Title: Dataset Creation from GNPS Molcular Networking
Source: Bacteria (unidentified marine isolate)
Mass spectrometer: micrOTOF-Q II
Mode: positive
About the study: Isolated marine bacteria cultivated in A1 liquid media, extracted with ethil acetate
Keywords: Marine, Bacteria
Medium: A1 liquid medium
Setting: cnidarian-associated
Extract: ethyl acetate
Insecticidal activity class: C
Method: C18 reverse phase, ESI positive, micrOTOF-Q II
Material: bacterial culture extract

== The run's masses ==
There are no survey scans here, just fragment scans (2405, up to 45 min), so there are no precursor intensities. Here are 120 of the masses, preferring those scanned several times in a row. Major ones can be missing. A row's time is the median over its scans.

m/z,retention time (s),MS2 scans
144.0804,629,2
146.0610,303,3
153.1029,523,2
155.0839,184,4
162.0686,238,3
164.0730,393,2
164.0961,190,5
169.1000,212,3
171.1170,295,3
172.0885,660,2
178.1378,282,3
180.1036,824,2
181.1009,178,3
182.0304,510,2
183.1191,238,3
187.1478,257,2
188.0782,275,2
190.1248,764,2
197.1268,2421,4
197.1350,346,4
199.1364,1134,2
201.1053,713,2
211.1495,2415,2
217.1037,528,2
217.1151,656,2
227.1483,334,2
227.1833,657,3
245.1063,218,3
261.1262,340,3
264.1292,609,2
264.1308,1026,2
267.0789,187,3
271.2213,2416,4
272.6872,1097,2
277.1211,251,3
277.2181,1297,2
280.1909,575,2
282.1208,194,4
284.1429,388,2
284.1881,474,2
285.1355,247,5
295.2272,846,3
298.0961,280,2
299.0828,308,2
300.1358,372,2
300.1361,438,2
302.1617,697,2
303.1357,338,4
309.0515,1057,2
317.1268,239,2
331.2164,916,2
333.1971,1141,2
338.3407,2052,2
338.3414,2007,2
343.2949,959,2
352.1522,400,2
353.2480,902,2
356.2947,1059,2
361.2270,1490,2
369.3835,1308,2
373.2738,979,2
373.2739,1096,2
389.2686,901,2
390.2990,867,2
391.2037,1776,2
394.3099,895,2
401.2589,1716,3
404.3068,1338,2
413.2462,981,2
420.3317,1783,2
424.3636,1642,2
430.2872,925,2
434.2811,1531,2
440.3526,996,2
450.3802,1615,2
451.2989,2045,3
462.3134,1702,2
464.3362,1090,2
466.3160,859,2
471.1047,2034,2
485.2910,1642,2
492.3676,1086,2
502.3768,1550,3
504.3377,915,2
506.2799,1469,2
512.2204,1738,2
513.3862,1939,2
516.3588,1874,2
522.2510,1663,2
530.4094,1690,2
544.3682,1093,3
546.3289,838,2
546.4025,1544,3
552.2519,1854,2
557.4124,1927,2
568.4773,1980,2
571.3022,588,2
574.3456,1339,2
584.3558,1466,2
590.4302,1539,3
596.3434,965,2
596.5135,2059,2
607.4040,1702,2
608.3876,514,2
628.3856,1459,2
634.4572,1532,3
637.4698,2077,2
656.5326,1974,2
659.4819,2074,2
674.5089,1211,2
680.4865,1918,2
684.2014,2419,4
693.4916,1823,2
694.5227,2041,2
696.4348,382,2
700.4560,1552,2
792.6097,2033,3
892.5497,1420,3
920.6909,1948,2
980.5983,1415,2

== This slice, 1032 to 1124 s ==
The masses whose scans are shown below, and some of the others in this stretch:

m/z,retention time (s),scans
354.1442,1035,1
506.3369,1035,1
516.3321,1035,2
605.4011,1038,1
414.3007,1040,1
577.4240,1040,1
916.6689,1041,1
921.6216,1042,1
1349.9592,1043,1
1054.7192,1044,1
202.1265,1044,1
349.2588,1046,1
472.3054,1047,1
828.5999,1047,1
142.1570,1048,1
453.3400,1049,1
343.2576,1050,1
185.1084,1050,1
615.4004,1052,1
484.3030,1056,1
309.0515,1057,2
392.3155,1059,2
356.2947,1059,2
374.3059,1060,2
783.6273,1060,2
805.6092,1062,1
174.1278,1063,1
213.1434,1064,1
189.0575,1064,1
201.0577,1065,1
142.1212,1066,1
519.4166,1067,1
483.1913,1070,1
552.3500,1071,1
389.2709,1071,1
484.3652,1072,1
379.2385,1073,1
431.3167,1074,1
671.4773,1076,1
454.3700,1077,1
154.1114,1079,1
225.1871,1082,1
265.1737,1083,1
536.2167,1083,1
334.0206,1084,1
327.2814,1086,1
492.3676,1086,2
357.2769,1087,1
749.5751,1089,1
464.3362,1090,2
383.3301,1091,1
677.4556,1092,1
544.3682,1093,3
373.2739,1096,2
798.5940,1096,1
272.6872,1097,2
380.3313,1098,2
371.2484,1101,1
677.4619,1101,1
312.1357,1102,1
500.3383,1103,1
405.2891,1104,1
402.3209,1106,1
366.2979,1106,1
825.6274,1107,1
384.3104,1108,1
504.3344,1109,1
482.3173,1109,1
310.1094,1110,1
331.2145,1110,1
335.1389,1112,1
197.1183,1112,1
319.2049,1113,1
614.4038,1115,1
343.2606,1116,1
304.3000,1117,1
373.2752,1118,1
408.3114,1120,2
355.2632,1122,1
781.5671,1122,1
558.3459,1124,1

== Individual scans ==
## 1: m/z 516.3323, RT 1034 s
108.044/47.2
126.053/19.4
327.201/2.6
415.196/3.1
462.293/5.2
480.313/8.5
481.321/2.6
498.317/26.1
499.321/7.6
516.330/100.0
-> Tentative composition C30H46NO6+. Confidence 0.65.
Assigned peaks:
  m/z 108.044 C6H6NO+
  m/z 126.053 C6H8NO2+
  m/z 462.293 C30H40NO3+ loss of 3 H2O
  m/z 480.313 C30H42NO4+ loss of 2 H2O
  m/z 498.317 C30H44NO5+ loss of H2O
  m/z 516.330 C30H46NO6+ precursor

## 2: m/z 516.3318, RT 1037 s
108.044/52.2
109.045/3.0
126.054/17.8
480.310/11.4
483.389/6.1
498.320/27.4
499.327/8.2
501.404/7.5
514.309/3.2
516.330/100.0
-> Tentative composition C30H46NO6+. Confidence 0.65.
Assigned peaks:
  m/z 108.044 C6H6NO+
  m/z 126.054 C6H8NO2+
  m/z 480.310 C30H42NO4+ loss of 2 H2O
  m/z 498.320 C30H44NO5+ loss of H2O
  m/z 516.330 C30H46NO6+ precursor

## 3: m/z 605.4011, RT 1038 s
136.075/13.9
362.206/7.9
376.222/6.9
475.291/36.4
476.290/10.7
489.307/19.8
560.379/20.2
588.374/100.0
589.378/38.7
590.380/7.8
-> Tentative composition C31H53N6O6+. Confidence 0.78.
Assigned peaks:
  m/z 136.075 C8H10NO+
  m/z 362.206 C19H28N3O4+
  m/z 376.222 C20H30N3O4+
  m/z 476.290 C29H38N3O3+
  m/z 489.307 C26H41N4O5+
  m/z 560.379 C30H50N5O5+ loss of CH3NO
  m/z 588.374 C31H50N5O6+ loss of NH3

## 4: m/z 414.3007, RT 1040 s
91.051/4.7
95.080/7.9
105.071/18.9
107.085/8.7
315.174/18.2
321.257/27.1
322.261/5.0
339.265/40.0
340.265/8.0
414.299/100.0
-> Tentative composition C26H40NO3+. Confidence 0.78.
Possible structures for C26H41NO4 [M+H-H2O]+ (probability):
  CC(CCC(=O)NCC(=O)O)C1CCC2C3CC=C4CC(O)CCC4(C)C3CCC12C, p=0.15
  something else, p=0.85
Assigned peaks:
  m/z 105.071 C8H9+
  m/z 107.085 C8H11+
  m/z 321.257 C24H33+ loss of C2H7NO3
  m/z 339.265 C24H35O+ loss of C2H5NO2
  m/z 340.265 C23H34NO+ loss of C3H6O2
  m/z 414.299 C26H40NO3+ precursor

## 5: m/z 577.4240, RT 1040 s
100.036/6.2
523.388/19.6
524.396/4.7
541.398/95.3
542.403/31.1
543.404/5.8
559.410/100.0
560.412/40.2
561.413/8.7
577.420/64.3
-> C33H57N2O6+; most likely C33H56N2O6 as [M+H]+. No structure assigned. Confidence 0.81. Class: Steroids and steroid derivatives.
Assigned peaks:
  m/z 523.388 C33H51N2O3+ loss of 3 H2O
  m/z 524.396 C30H54NO6+ loss of C3H3N
  m/z 541.398 C33H53N2O4+ loss of 2 H2O
  m/z 559.410 C33H55N2O5+ loss of H2O
  m/z 577.420 C33H57N2O6+ precursor

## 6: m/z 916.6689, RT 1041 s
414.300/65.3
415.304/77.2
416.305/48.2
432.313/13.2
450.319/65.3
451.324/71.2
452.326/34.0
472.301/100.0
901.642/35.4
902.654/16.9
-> Tentative composition C52H90N3O10+. Another ion of the same compound would help confirm this. Confidence 0.76.
Assigned peaks:
  m/z 414.300 C26H40NO3+
  m/z 415.304 C23H43O6+
  m/z 416.305 C28H38N3+

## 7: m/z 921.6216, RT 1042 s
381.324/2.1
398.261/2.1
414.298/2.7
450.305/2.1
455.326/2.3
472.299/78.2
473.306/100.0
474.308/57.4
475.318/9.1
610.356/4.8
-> Tentative composition C52H86N2NaO10+. Confidence 0.89.
Possible structures for C26H43NO5 [2M+Na]+ (probability):
  Glycoursodeoxycholic acid, CC(CCC(=O)NCC(=O)O)C1CCC2C3C(O)CC4CC(O)CCC4(C)C3CCC12C, p=0.25
  glycodeoxycholic acid, CC(CCC(=O)NCC(=O)O)C1CCC2C3CCC4CC(O)CCC4(C)C3CC(O)C12C, p=0.06
  something else, p=0.69

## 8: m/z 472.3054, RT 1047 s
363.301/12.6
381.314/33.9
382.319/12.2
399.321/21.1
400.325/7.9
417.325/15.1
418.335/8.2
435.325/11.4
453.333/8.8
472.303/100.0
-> Tentative composition C26H43NNaO5+. Another ion of the same compound would help confirm this.

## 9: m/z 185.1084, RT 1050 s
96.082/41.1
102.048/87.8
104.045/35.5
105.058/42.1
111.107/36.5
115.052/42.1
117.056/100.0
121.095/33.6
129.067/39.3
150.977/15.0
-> [M+H]+ of C12H12N2; best candidate, uncertain: Abametapir, Cc1ccc(-c2ccc(C)cn2)nc1.

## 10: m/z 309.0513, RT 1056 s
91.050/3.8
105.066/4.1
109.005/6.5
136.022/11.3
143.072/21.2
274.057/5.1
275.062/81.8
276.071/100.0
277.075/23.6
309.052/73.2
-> C17H13N2S2+; most likely C17H12N2S2 as [M+H]+. No structure assigned. Confidence 0.93.
Assigned peaks:
  m/z 136.022 C7H6NS+
  m/z 275.062 C17H11N2S+ loss of H2S
  m/z 309.052 C17H13N2S2+ precursor

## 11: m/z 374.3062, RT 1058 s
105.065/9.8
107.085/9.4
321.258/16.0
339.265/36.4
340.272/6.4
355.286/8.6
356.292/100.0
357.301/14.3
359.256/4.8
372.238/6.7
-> C24H40NO2+; most likely C24H39NO2 as [M+H]+. No structure assigned. This scan alone may not settle the call. Confidence 0.72.
Possible structures (probability):
  CC(CCC(N)=O)C1CCC2C3CC=C4CC(O)CCC4(C)C3CCC12C as [M+H]+, p=0.26
  CC(CCC(N)=O)C1CCC2C3CCC4CC(O)CCC4(C)C3CC(O)C12C as [M+H-H2O]+, p=0.15
  CC(CCC(N)=O)C1CCC2C3=CCC4CC(O)CCC4(C)C3CCC21C as [M+H]+, p=0.07
  something else, p=0.52
Assigned peaks:
  m/z 107.085 C8H11+
  m/z 321.258 C24H33+ loss of 2 H2O + NH3
  m/z 339.265 C24H35O+ loss of H2O + NH3
  m/z 356.292 C24H38NO+ loss of H2O

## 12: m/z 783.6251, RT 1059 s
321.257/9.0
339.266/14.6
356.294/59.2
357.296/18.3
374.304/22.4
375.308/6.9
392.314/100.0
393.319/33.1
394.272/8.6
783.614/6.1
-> Tentative composition C48H83N2O6+. Confidence 0.64.
Assigned peaks:
  m/z 321.257 C24H33+
  m/z 356.294 C24H38NO+
  m/z 374.304 C24H40NO2+
  m/z 392.314 C24H42NO3+
  m/z 394.272 C26H36NO2+
  m/z 783.614 C48H83N2O6+ precursor

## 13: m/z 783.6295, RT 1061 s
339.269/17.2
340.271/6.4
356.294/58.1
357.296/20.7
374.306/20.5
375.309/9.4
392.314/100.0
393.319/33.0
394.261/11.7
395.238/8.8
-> Tentative composition C48H83N2O6+. Confidence 0.64.
Possible structures for C24H41NO3 [2M+H]+ (probability):
  CC(CCC(N)=O)C1CCC2C3CCC4CC(O)CCC4(C)C3CC(O)C12C, p=0.19
  CC(CCC(N)=O)C1CCC2C3C(O)CC4CC(O)CCC4(C)C3CCC12C, p=0.04
  CC(CCC(N)=O)C1C(O)(O)CC2C3CCC4CCCCC4(C)C3CCC21C, p=0.03
  something else, p=0.74
Assigned peaks:
  m/z 339.269 C24H35O+
  m/z 356.294 C24H38NO+
  m/z 374.306 C24H40NO2+
  m/z 392.314 C24H42NO3+

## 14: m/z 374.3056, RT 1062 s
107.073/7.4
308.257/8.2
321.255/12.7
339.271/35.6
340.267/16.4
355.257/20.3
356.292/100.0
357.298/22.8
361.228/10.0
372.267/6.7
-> Ion formula C24H40NO2+; adduct and structure open. Confidence 0.99. Class: Steroids and steroid derivatives.
Possible structures (probability):
  CC(CCC(N)=O)C1CCC2C3CC=C4CC(O)CCC4(C)C3CCC12C as [M+H]+, p=0.47
  CC(CCC(N)=O)C1CCC2C3CCC4CC(O)CCC4(C)C3CC(O)C12C as [M+H-H2O]+, p=0.12
  something else, p=0.41
Assigned peaks:
  m/z 308.257 C19H34NO2+ loss of C5H6
  m/z 321.255 C24H33+ loss of 2 H2O + NH3
  m/z 356.292 C24H38NO+ loss of H2O

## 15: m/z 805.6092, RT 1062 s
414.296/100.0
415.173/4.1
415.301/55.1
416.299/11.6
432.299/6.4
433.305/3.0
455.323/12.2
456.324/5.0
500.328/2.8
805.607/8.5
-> C48H82N2NaO6+; most likely C24H41NO3 as [2M+Na]+. No structure assigned. Another ion of the same compound would help confirm this. Confidence 0.90.

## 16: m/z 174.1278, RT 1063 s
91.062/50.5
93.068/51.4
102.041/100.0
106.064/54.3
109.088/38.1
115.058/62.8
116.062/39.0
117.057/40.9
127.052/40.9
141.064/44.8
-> C12H16N+; most likely C12H15N as [M+H]+. No structure assigned. Much of the strong signal is not assigned to this ion.

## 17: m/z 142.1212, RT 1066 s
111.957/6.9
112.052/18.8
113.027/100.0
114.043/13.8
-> Tentative composition C8H16NO+. Much of the strong signal is not assigned to this ion.

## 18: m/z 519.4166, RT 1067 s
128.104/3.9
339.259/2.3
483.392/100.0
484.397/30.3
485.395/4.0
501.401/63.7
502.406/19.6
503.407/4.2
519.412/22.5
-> C31H55N2O4+; most likely C31H54N2O4 as [M+H]+. No structure assigned. Confidence 0.97.
Possible structures for C31H54N2O4 [M+H]+ (probability):
  CC(=O)NCCCCCNC(=O)CCC(C)C1CCC2C3CCC4CC(O)CCC4(C)C3CC(O)C12C (in silico), p=0.16
  something else, p=0.84
Assigned peaks:
  m/z 483.392 C31H51N2O2+ loss of 2 H2O
  m/z 501.401 C31H53N2O3+ loss of H2O
  m/z 519.412 C31H55N2O4+ precursor

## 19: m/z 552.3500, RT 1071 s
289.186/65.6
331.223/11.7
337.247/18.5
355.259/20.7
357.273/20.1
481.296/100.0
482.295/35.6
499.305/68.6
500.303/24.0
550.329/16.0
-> Tentative composition C28H51NNaO8+. Another ion of the same compound would help confirm this. Confidence 0.78.
Assigned peaks:
  m/z 331.223 C19H32NaO3+
  m/z 355.259 C22H36NaO2+
  m/z 357.273 C22H38NaO2+

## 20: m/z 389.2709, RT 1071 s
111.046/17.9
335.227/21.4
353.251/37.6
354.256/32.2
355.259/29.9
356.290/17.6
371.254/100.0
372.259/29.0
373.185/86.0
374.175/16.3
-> Tentative composition C24H37O4+. Much of the strong signal is not assigned to this ion.

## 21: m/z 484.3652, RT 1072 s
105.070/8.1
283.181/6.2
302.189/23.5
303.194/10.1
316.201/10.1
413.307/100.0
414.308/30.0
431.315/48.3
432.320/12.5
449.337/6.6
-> C27H50NO6+; most likely C27H46O6 as [M+NH4]+. No structure assigned. Confidence 0.87. Class: Steroids and steroid derivatives.
Possible structures for C27H46O6 [M+NH4]+ (probability):
  CC(CCC(O)C(C)C(=O)O)C1CCC2C3C(O)CC4CC(O)CCC4(C)C3CC(O)C12C, p=0.29
  CC(CCCC(C)(O)C(=O)O)C1CCC2C3C(O)CC4CC(O)CCC4(C)C3CC(O)C12C, p=0.09
  CC(CC(O)CC(C)C1CCC2C3C(O)CC4CC(O)CCC4(C)C3CC(O)C12C)C(=O)O, p=0.08
  CC(CCCC(C)C1CCC2C3C(O)C(O)C4CC(O)CCC4(C)C3CC(O)C12C)C(=O)O, p=0.07
  CC(CCCC(CO)C(=O)O)C1CCC2C3C(O)CC4CC(O)CCC4(C)C3CC(O)C12C, p=0.05
  something else, p=0.42
Assigned peaks:
  m/z 105.070 C8H9+
  m/z 413.307 C27H41O3+
  m/z 431.315 C27H43O4+ loss of 2 H2O + NH3

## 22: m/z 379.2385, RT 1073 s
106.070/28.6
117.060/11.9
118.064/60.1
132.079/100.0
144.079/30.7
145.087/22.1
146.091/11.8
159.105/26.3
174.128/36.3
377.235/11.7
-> Tentative composition C24H31N2O2+. Confidence 0.70.
Assigned peaks:
  m/z 118.064 C8H8N+
  m/z 132.079 C9H10N+
  m/z 144.079 C10H10N+
  m/z 174.128 C12H16N+

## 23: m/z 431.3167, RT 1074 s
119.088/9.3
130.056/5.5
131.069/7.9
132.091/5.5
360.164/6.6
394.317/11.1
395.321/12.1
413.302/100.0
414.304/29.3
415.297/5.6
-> Elutes with scan 21, and the two masses fit one molecule, C27H46O6, as [M+NH4]+ there and [M+H-2H2O]+ here. So this ion is probably C27H43O4+.
Assigned peaks:
  m/z 131.069 C6H11O3+
  m/z 413.302 C27H41O3+ loss of H2O

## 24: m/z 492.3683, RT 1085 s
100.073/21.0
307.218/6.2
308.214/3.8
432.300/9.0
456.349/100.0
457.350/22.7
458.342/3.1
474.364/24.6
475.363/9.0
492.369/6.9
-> C29H50NO5+; most likely C29H49NO5 as [M+H]+. No structure assigned. Confidence 0.84.
Possible structures for C29H49NO5 [M+H]+ (probability):
  CC(CCC(=O)NCCCCC(=O)O)C1CCC2C3CC(O)C4CC(O)CCC4(C)C3CCC12C (in silico), p=0.06
  Val-UDCA, CC(C)C(NC(=O)CCC(C)C1CCC2C3C(O)CC4CC(O)CCC4(C)C3CCC12C)C(=O)O, p=0.04
  something else, p=0.90
Assigned peaks:
  m/z 456.349 C29H46NO3+ loss of 2 H2O
  m/z 492.369 C29H50NO5+ precursor

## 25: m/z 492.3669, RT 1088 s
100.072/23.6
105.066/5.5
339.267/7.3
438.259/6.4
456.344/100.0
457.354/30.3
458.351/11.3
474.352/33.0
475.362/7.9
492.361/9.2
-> C29H50NO5+; most likely C29H49NO5 as [M+H]+. No structure assigned. Confidence 0.85.
Possible structures for C29H49NO5 [M+H]+ (probability):
  CC(CCC(=O)NCCCCC(=O)O)C1CCC2C3CC(O)C4CC(O)CCC4(C)C3CCC12C (in silico), p=0.06
  Val-UDCA, CC(C)C(NC(=O)CCC(C)C1CCC2C3C(O)CC4CC(O)CCC4(C)C3CCC12C)C(=O)O, p=0.04
  something else, p=0.90
Assigned peaks:
  m/z 456.344 C29H46NO3+ loss of 2 H2O
  m/z 474.352 C29H48NO4+ loss of H2O
  m/z 492.361 C29H50NO5+ precursor

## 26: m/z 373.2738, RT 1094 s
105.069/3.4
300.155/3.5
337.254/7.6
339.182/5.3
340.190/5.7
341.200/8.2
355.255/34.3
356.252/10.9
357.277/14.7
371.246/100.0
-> Tentative composition C24H37O3+. This scan alone may not settle the call. Much of the strong signal is not assigned to this ion.

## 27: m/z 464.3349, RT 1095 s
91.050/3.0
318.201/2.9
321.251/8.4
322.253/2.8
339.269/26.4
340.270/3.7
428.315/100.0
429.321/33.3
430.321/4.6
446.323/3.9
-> [M+H]+ of C27H45NO5; probably CC(CCC(=O)NCCC(=O)O)C1CCC2C3CCC4CC(O)CCC4(C)C3CC(O)C12C or a near isomer. Confidence 0.74.
Assigned peaks:
  m/z 339.269 C24H35O+
  m/z 428.315 C27H42NO3+ loss of 2 H2O

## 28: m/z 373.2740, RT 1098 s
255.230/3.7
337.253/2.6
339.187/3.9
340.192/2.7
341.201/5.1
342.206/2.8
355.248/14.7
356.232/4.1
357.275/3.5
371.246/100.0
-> Ion formula C24H37O3+; adduct and structure open. This scan alone may not settle the call. Much of the strong signal is not assigned to this ion.

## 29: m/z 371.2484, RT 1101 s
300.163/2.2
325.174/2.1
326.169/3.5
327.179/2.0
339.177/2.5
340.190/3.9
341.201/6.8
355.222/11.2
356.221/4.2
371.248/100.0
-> Tentative composition C26H31N2+.

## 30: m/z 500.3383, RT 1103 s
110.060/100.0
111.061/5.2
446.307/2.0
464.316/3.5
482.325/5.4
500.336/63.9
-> C30H46NO5+; most likely C30H45NO5 as [M+H]+. No structure assigned. Confidence 0.99.
Assigned peaks:
  m/z 110.060 C6H8NO+
  m/z 482.325 C30H44NO4+ loss of H2O
  m/z 500.336 C30H46NO5+ precursor

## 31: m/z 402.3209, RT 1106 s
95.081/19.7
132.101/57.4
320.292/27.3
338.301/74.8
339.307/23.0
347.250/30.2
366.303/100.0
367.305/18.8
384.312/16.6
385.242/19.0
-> Tentative composition C22H44NO5+. Confidence 0.71.
Assigned peaks:
  m/z 132.101 C6H14NO2+
  m/z 320.292 C21H38NO+
  m/z 338.301 C21H40NO2+ loss of CH2O2 + H2O
  m/z 366.303 C22H40NO3+ loss of 2 H2O
  m/z 384.312 C22H42NO4+ loss of H2O

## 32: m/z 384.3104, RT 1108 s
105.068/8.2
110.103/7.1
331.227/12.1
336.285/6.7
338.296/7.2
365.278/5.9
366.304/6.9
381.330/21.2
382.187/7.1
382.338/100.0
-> Tentative composition C22H42NO4+. Another ion of the same compound would help confirm this. Much of the strong signal is not assigned to this ion.

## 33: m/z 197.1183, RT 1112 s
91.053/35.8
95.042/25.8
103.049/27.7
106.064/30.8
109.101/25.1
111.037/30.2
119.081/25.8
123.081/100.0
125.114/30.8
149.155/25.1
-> Tentative composition C11H17O3+. Much of the strong signal is not assigned to this ion.

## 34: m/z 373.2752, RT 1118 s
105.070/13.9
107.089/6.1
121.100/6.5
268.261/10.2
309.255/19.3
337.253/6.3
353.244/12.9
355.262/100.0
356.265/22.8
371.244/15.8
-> Tentative composition C24H37O3+. Confidence 0.88.
Assigned peaks:
  m/z 105.070 C8H9+
  m/z 121.100 C9H13+
  m/z 309.255 C23H33+ loss of CH2O2 + H2O
  m/z 337.253 C24H33O+ loss of 2 H2O
  m/z 355.262 C24H35O2+ loss of H2O

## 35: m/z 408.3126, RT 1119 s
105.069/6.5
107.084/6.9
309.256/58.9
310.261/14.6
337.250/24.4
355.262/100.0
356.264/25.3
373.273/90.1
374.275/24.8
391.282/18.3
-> C24H42NO4+; most likely C24H38O4 as [M+NH4]+. No structure assigned. Confidence 0.95. Class: Steroids and steroid derivatives.
Assigned peaks:
  m/z 105.069 C8H9+
  m/z 107.084 C8H11+
  m/z 309.256 C23H33+
  m/z 337.250 C24H33O+
  m/z 355.262 C24H35O2+ loss of 2 H2O + NH3
  m/z 373.273 C24H37O3+ loss of H2O + NH3
  m/z 391.282 C24H39O4+ loss of NH3

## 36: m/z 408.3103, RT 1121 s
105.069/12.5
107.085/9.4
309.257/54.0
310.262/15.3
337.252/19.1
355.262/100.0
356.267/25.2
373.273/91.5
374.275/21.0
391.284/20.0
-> C24H42NO4+; most likely C24H38O4 as [M+NH4]+. No structure assigned. Confidence 0.95.
Assigned peaks:
  m/z 105.069 C8H9+
  m/z 107.085 C8H11+
  m/z 309.257 C23H33+
  m/z 337.252 C24H33O+
  m/z 355.262 C24H35O2+ loss of 2 H2O + NH3
  m/z 373.273 C24H37O3+ loss of H2O + NH3
  m/z 391.284 C24H39O4+ loss of NH3

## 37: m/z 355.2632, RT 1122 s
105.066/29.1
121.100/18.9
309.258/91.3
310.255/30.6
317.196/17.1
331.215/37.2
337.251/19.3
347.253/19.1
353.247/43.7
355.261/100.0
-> Tentative composition C24H35O2+. Possibly formed in the source.

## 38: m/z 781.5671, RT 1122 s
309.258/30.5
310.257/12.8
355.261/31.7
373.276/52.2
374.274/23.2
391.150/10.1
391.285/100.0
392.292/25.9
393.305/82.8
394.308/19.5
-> Tentative composition C48H77O8+. Confidence 0.51.
Assigned peaks:
  m/z 309.258 C23H33+
  m/z 355.261 C24H35O2+
  m/z 373.276 C24H37O3+
  m/z 391.285 C24H39O4+

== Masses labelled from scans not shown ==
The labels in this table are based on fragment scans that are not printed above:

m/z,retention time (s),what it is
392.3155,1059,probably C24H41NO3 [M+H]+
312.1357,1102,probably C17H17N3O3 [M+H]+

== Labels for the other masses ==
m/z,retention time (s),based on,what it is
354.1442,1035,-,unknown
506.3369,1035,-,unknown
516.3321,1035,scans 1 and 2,tentatively C30H46NO6+
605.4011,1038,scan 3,tentatively C31H53N6O6+
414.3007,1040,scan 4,tentatively C26H40NO3+
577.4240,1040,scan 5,probably C33H56N2O6 [M+H]+
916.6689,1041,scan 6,tentatively C52H90N3O10+
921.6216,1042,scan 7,tentatively C52H86N2NaO10+
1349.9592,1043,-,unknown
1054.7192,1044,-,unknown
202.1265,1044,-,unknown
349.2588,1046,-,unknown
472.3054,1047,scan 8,tentatively C26H43NNaO5+
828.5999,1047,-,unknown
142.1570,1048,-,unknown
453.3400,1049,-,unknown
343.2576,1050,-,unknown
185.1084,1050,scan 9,"tentatively Abametapir, C12H12N2 [M+H]+"
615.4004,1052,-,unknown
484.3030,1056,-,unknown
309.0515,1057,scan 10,probably C17H12N2S2 [M+H]+
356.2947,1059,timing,probably [M+H-2H2O]+ of the molecule that gives 392.3155 (C24H41NO3)
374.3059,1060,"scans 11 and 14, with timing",probably [M+H-H2O]+ of the molecule that gives 392.3155 (C24H41NO3)
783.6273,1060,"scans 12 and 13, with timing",probably [2M+H]+ of the molecule that gives 392.3155 (C24H41NO3)
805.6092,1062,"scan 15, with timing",probably [2M+Na]+ of the molecule that gives 392.3155 (C24H41NO3)
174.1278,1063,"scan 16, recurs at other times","probably C12H15N [M+H]+ (the spectrum may be mixed) (perhaps background, or a peak's tail)"
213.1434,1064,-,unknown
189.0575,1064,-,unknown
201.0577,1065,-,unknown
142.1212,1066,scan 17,tentatively C8H16NO+ (the spectrum may be mixed)
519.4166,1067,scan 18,probably C31H54N2O4 [M+H]+
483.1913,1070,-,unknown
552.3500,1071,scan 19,tentatively C28H51NNaO8+
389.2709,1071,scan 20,tentatively C24H37O4+ (the spectrum may be mixed)
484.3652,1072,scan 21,probably C27H46O6 [M+NH4]+
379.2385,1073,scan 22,tentatively C24H31N2O2+
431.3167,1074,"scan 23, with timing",probably [M+H-2H2O]+ of the molecule that gives 484.3652 (C27H46O6)
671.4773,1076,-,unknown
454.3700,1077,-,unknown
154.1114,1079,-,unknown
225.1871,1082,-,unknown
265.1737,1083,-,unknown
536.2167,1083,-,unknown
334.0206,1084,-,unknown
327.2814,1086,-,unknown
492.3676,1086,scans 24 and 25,probably C29H49NO5 [M+H]+
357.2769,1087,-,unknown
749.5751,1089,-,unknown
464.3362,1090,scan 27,"likely CC(CCC(=O)NCCC(=O)O)C1CCC2C3CCC4CC(O)CCC4(C)C3CC(O)C12C or an isomer, C27H45NO5 [M+H]+"
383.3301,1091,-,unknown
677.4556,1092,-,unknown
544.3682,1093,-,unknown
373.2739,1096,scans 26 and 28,tentatively C24H37O3+ (the spectrum may be mixed)
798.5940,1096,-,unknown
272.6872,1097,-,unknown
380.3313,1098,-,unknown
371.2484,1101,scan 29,tentatively C26H31N2+
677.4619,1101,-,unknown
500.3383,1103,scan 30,probably C30H45NO5 [M+H]+
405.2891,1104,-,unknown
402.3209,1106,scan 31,tentatively C22H44NO5+
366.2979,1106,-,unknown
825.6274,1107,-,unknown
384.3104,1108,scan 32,tentatively C22H42NO4+ (the spectrum may be mixed)
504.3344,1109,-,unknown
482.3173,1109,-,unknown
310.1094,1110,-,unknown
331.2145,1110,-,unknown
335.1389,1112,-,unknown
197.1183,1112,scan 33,tentatively C11H17O3+ (the spectrum may be mixed)
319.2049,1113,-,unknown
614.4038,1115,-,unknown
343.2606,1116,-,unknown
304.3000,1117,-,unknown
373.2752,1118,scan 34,tentatively C24H37O3+
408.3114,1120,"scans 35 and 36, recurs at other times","probably C24H38O4 [M+NH4]+ (perhaps background, or a peak's tail)"
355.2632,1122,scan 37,tentatively C24H35O2+
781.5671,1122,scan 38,tentatively C48H77O8+
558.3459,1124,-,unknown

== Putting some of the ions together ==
- At 1059 s, 5 masses probably come from one molecule, C24H41NO3: 392.3155 [M+H]+, 374.3059 [M+H-H2O]+, 356.2947 [M+H-2H2O]+, 783.6273 [2M+H]+ and 805.6092 [2M+Na]+.
- At 1072 s, 2 masses probably come from one molecule, C27H46O6: 484.3652 [M+NH4]+ and 431.3167 [M+H-2H2O]+.